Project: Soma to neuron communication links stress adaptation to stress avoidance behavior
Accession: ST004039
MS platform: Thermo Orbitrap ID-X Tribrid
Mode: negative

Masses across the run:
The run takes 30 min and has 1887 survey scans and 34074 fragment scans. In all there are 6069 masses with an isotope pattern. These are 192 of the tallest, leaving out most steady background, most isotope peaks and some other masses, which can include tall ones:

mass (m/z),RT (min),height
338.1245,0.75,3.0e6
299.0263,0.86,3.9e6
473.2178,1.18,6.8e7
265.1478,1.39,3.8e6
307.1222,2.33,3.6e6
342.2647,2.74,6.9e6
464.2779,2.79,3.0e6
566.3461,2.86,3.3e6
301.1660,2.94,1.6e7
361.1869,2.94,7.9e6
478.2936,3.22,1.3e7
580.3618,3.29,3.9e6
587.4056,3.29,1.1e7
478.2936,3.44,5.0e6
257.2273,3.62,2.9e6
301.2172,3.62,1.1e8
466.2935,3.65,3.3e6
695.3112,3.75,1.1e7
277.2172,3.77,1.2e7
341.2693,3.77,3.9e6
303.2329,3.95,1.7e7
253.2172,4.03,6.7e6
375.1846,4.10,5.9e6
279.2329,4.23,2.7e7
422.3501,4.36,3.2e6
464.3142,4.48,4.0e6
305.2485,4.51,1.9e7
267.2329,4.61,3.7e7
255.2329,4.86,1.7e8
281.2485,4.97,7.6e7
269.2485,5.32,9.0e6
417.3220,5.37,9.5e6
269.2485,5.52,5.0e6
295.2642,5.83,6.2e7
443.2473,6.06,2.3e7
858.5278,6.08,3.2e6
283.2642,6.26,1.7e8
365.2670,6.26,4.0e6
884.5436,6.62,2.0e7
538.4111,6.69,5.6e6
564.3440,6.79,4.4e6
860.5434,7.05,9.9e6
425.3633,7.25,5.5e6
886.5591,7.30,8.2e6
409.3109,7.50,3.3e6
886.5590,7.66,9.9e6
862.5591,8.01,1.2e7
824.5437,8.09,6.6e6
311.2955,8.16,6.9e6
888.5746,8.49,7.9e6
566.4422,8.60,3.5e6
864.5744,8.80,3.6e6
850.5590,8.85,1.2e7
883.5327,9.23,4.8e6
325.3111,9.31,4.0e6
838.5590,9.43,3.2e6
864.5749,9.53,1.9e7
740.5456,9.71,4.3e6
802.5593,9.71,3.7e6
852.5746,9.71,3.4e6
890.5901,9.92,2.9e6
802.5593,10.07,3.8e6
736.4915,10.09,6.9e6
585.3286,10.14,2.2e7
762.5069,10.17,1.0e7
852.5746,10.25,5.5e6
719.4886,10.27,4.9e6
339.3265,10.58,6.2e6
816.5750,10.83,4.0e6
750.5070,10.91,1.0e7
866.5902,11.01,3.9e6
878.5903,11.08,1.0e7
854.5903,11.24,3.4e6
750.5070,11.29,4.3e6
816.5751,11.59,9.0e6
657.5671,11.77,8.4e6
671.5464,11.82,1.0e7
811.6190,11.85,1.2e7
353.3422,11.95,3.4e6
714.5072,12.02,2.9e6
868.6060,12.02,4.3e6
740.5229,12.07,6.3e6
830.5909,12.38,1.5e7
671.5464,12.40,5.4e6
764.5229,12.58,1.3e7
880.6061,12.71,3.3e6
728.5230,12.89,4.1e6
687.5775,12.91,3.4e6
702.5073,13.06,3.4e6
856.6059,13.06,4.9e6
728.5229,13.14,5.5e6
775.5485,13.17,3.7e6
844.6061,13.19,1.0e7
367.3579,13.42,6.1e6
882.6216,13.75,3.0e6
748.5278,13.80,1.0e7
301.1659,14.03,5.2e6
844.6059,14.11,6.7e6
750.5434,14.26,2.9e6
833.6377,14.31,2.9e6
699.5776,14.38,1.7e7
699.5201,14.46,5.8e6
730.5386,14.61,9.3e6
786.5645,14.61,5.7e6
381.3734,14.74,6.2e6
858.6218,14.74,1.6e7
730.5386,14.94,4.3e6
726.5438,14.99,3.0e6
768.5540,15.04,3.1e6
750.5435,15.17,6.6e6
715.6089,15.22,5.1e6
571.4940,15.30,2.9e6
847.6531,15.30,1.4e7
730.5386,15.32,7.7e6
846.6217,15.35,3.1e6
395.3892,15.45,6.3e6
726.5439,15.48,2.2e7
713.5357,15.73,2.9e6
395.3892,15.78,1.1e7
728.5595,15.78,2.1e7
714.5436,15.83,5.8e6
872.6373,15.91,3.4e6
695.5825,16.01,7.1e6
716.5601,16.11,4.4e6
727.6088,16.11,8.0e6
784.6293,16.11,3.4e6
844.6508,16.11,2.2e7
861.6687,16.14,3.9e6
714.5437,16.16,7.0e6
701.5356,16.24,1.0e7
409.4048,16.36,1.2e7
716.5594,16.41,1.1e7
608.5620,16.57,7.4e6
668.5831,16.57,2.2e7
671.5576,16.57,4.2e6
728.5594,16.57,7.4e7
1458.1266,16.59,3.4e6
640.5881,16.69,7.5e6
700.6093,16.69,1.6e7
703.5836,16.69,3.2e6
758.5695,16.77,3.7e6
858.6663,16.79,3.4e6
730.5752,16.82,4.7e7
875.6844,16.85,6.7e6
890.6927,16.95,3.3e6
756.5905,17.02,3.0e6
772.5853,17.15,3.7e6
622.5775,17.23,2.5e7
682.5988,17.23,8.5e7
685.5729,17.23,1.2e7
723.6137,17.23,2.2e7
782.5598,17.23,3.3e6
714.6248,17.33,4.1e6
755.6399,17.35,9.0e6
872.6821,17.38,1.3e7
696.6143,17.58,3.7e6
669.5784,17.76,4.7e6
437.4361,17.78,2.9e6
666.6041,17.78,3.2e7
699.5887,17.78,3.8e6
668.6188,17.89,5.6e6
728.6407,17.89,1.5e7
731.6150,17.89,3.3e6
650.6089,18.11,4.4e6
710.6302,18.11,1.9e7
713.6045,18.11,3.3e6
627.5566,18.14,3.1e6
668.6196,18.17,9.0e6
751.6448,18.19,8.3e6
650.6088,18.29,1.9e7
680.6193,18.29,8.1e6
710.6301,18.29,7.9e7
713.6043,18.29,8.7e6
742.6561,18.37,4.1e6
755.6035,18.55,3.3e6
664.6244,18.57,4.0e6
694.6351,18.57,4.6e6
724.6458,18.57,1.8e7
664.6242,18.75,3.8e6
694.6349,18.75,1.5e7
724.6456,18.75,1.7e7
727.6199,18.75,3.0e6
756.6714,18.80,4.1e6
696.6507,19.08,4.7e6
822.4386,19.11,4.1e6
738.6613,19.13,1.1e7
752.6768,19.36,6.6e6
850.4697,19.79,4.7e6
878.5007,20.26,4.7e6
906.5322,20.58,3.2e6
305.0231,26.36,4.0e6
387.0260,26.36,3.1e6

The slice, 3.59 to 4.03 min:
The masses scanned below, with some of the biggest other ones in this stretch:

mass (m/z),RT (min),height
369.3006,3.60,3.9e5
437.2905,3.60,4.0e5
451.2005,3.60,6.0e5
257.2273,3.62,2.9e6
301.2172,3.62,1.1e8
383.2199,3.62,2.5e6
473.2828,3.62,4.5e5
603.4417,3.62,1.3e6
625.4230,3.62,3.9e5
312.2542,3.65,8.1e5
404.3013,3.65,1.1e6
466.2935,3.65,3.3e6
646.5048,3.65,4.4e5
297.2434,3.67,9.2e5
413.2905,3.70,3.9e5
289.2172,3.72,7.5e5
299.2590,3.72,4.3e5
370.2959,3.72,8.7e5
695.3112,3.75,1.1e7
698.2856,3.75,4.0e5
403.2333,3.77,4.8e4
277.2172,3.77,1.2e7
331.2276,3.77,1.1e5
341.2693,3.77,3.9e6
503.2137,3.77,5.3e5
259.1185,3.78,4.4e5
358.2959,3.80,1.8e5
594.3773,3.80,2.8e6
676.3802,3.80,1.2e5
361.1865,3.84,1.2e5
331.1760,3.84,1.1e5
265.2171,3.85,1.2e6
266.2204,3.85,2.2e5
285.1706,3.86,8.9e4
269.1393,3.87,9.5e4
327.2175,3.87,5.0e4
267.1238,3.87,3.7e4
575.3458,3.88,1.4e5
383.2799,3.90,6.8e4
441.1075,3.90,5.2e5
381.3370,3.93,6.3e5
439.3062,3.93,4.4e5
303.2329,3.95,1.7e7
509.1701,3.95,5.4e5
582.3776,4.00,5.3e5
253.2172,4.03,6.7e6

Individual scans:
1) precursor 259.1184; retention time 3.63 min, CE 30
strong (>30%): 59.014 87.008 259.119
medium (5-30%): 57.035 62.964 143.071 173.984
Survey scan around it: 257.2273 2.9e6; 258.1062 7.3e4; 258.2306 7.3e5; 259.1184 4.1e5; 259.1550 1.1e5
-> Ion formula C12H19O6-; adduct and structure open. Estimated probability 1.00.
Assigned peaks: 259.119 C12H19O6- precursor; 143.071 C7H11O3-; 87.008 C3H3O3-; 59.014 C2H3O2-; 57.035 C3H5O-

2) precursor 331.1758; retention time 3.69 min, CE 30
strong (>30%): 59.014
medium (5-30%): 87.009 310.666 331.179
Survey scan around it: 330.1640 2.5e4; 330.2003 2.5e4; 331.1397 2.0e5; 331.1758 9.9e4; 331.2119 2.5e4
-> Ion formula C16H27O7-; adduct and structure open. Estimated probability 0.93.
Assigned peaks: 331.179 C16H27O7- precursor; 87.009 C3H3O3-; 59.014 C2H3O2-

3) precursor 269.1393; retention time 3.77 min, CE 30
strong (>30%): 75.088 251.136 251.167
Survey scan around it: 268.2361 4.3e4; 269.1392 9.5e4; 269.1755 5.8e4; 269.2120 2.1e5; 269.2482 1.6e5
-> Tentative composition C14H21O5-. This scan alone may not settle the call. The spectrum may be mixed.

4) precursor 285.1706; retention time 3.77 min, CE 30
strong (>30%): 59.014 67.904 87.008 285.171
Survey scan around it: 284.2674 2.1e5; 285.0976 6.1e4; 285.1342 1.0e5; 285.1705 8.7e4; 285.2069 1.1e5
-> Likely formula C15H26O5 ([M-H]-, ion C15H25O5-). Estimated probability 0.71. The spectrum may be mixed.
Assigned peaks: 285.171 C15H25O5- precursor; 87.008 C3H3O3-; 59.014 C2H3O2-

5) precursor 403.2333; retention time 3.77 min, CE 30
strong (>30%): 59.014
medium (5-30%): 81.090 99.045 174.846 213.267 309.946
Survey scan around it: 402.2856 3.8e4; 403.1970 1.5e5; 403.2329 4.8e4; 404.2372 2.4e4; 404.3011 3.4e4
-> Tentative composition C20H35O8-. Estimated probability 0.82. The spectrum may be mixed.
Assigned peaks: 99.045 C5H7O2-; 59.014 C2H3O2-

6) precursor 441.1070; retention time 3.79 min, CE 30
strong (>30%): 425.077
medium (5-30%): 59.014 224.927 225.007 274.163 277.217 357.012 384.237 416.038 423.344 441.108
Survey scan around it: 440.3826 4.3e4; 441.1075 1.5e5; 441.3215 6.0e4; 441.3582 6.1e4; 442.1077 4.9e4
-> Tentative composition C20H18ClN6O4-. This scan alone may not settle the call. Estimated probability 0.70. The spectrum may be mixed.
Assigned peaks: 441.108 C20H18ClN6O4- precursor; 425.077 C19H14ClN6O4-; 225.007 C9H6ClN2O3-; 59.014 C2H3O2-
Chance of each structure for C20H18N6O4 [M+Cl]-: CC(=O)OCCN(CCC#N)c1ccc(N=Nc2ccc([N+](=O)[O-])cc2C#N)cc1 29%; something else 71%

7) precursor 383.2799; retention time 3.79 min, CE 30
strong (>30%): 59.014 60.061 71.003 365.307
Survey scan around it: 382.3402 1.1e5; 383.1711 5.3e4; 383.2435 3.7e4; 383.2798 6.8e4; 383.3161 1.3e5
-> Tentative composition C22H39O5-. The spectrum may be mixed.

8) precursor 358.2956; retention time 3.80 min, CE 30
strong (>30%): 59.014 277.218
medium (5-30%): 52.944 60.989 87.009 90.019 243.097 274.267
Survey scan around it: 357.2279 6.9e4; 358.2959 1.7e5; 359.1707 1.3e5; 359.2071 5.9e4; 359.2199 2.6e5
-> Ion formula C20H40NO4-; adduct and structure open. Estimated probability 0.93.
Assigned peaks: 90.019 C2H4NO3-; 87.009 C3H3O3-; 59.014 C2H3O2-

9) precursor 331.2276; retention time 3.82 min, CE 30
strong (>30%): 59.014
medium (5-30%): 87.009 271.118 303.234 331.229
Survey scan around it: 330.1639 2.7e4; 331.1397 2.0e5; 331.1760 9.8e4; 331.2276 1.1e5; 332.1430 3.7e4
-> Tentative composition C21H31O3-. Estimated probability 0.59. The spectrum may be mixed.
Assigned peaks: 331.229 C21H31O3- precursor; 303.234 C20H31O2-; 87.009 C3H3O3-; 59.014 C2H3O2-

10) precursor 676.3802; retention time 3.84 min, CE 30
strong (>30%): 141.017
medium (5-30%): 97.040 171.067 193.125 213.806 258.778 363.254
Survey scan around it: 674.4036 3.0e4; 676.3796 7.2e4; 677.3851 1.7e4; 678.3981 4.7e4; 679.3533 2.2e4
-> Formula: undetermined. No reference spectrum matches.

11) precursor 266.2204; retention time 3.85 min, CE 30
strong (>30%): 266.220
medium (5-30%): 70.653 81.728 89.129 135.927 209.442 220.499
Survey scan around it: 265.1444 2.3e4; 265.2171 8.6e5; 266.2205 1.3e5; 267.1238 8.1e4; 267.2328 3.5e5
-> Ion formula C17H29O2-; adduct and structure open. What was isolated is the M+1 isotope of that ion.

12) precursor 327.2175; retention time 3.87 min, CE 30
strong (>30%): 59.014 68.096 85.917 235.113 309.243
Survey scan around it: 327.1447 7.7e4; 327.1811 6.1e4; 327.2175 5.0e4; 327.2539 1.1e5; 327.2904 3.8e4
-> Tentative composition C18H31O5-. This scan alone may not settle the call. The spectrum may be mixed.

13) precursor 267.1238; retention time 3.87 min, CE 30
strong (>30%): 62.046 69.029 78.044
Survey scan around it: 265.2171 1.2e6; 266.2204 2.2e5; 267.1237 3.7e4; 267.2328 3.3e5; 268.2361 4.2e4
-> Tentative composition C14H19O5-. This ion alone may not settle the call. The spectrum may be mixed.

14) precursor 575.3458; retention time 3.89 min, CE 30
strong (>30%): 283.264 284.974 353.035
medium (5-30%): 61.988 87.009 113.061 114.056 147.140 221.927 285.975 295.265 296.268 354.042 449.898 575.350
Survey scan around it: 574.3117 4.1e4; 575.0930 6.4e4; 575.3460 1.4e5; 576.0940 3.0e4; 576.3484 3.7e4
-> Formula: undetermined. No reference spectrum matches.

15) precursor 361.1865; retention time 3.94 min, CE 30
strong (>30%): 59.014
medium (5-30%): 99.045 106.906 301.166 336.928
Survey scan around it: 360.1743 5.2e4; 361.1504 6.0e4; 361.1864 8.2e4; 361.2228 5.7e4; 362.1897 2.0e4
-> Ion formula C17H29O8-; adduct and structure open. Estimated probability 0.96.
Assigned peaks: 301.166 C15H25O6-; 99.045 C5H7O2-; 59.014 C2H3O2-

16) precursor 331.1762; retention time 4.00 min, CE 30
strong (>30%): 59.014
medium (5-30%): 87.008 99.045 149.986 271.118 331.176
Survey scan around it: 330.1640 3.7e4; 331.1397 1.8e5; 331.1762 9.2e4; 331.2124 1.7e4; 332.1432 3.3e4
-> Ion formula C16H27O7-; adduct and structure open. Estimated probability 0.98.
Assigned peaks: 331.176 C16H27O7- precursor; 271.118 C13H19O6-; 99.045 C5H7O2-; 87.008 C3H3O3-; 59.014 C2H3O2-

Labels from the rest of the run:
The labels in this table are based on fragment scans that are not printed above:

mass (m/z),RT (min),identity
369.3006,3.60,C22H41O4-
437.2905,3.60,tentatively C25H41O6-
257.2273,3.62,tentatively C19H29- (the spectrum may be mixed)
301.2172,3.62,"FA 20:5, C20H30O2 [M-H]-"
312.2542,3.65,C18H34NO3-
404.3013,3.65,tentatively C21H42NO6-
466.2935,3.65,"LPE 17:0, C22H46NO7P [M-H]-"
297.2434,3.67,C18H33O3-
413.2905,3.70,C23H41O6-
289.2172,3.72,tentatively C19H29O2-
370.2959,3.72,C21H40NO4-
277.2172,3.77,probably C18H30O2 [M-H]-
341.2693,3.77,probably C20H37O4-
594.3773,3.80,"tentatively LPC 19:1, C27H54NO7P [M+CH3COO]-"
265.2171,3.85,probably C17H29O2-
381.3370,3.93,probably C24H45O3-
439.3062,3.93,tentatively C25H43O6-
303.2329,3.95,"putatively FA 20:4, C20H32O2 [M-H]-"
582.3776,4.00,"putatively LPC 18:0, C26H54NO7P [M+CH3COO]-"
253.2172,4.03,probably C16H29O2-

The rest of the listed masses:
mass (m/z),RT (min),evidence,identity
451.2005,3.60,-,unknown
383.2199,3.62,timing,probably [M-H+CH3COONa]- of the molecule that gives 301.2172 (FA 20:5)
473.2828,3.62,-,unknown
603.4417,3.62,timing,probably [2M-H]- of the molecule that gives 301.2172 (FA 20:5)
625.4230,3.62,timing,probably [2M+Na-2H]- of the molecule that gives 301.2172 (FA 20:5)
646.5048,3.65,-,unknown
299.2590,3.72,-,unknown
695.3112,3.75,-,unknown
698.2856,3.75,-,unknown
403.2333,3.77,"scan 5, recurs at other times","tentatively C20H35O8- (the spectrum may be mixed) (perhaps background, or a peak's tail)"
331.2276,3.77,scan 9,tentatively C21H31O3- (the spectrum may be mixed)
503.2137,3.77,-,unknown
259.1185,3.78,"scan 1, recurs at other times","C12H19O6- (perhaps background, or a peak's tail)"
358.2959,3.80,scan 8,C20H40NO4-
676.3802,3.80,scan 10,unknown
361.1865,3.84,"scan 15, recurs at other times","C17H29O8- (perhaps background, or a peak's tail)"
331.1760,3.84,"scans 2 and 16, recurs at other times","C16H27O7- (perhaps background, or a peak's tail)"
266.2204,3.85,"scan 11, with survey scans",probably an isotope peak of 265.2171
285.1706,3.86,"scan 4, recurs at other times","probably C15H26O5 [M-H]- (the spectrum may be mixed) (perhaps background, or a peak's tail)"
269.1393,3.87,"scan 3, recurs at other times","tentatively C14H21O5- (the spectrum may be mixed) (perhaps background, or a peak's tail)"
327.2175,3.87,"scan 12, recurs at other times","tentatively C18H31O5- (the spectrum may be mixed) (perhaps background, or a peak's tail)"
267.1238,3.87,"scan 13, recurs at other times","tentatively C14H19O5- (the spectrum may be mixed) (perhaps background, or a peak's tail)"
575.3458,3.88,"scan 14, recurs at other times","unknown (perhaps background, or a peak's tail)"
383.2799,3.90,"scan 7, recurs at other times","tentatively C22H39O5- (the spectrum may be mixed) (perhaps background, or a peak's tail)"
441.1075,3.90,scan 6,tentatively C20H18ClN6O4- (the spectrum may be mixed)
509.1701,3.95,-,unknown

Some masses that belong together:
- At 3.62 min, 4 masses probably come from one molecule, FA 20:5 (C20H30O2): 301.2172 [M-H]-, 383.2199 [M-H+CH3COONa]-, 603.4417 [2M-H]- and 625.4230 [2M+Na-2H]-.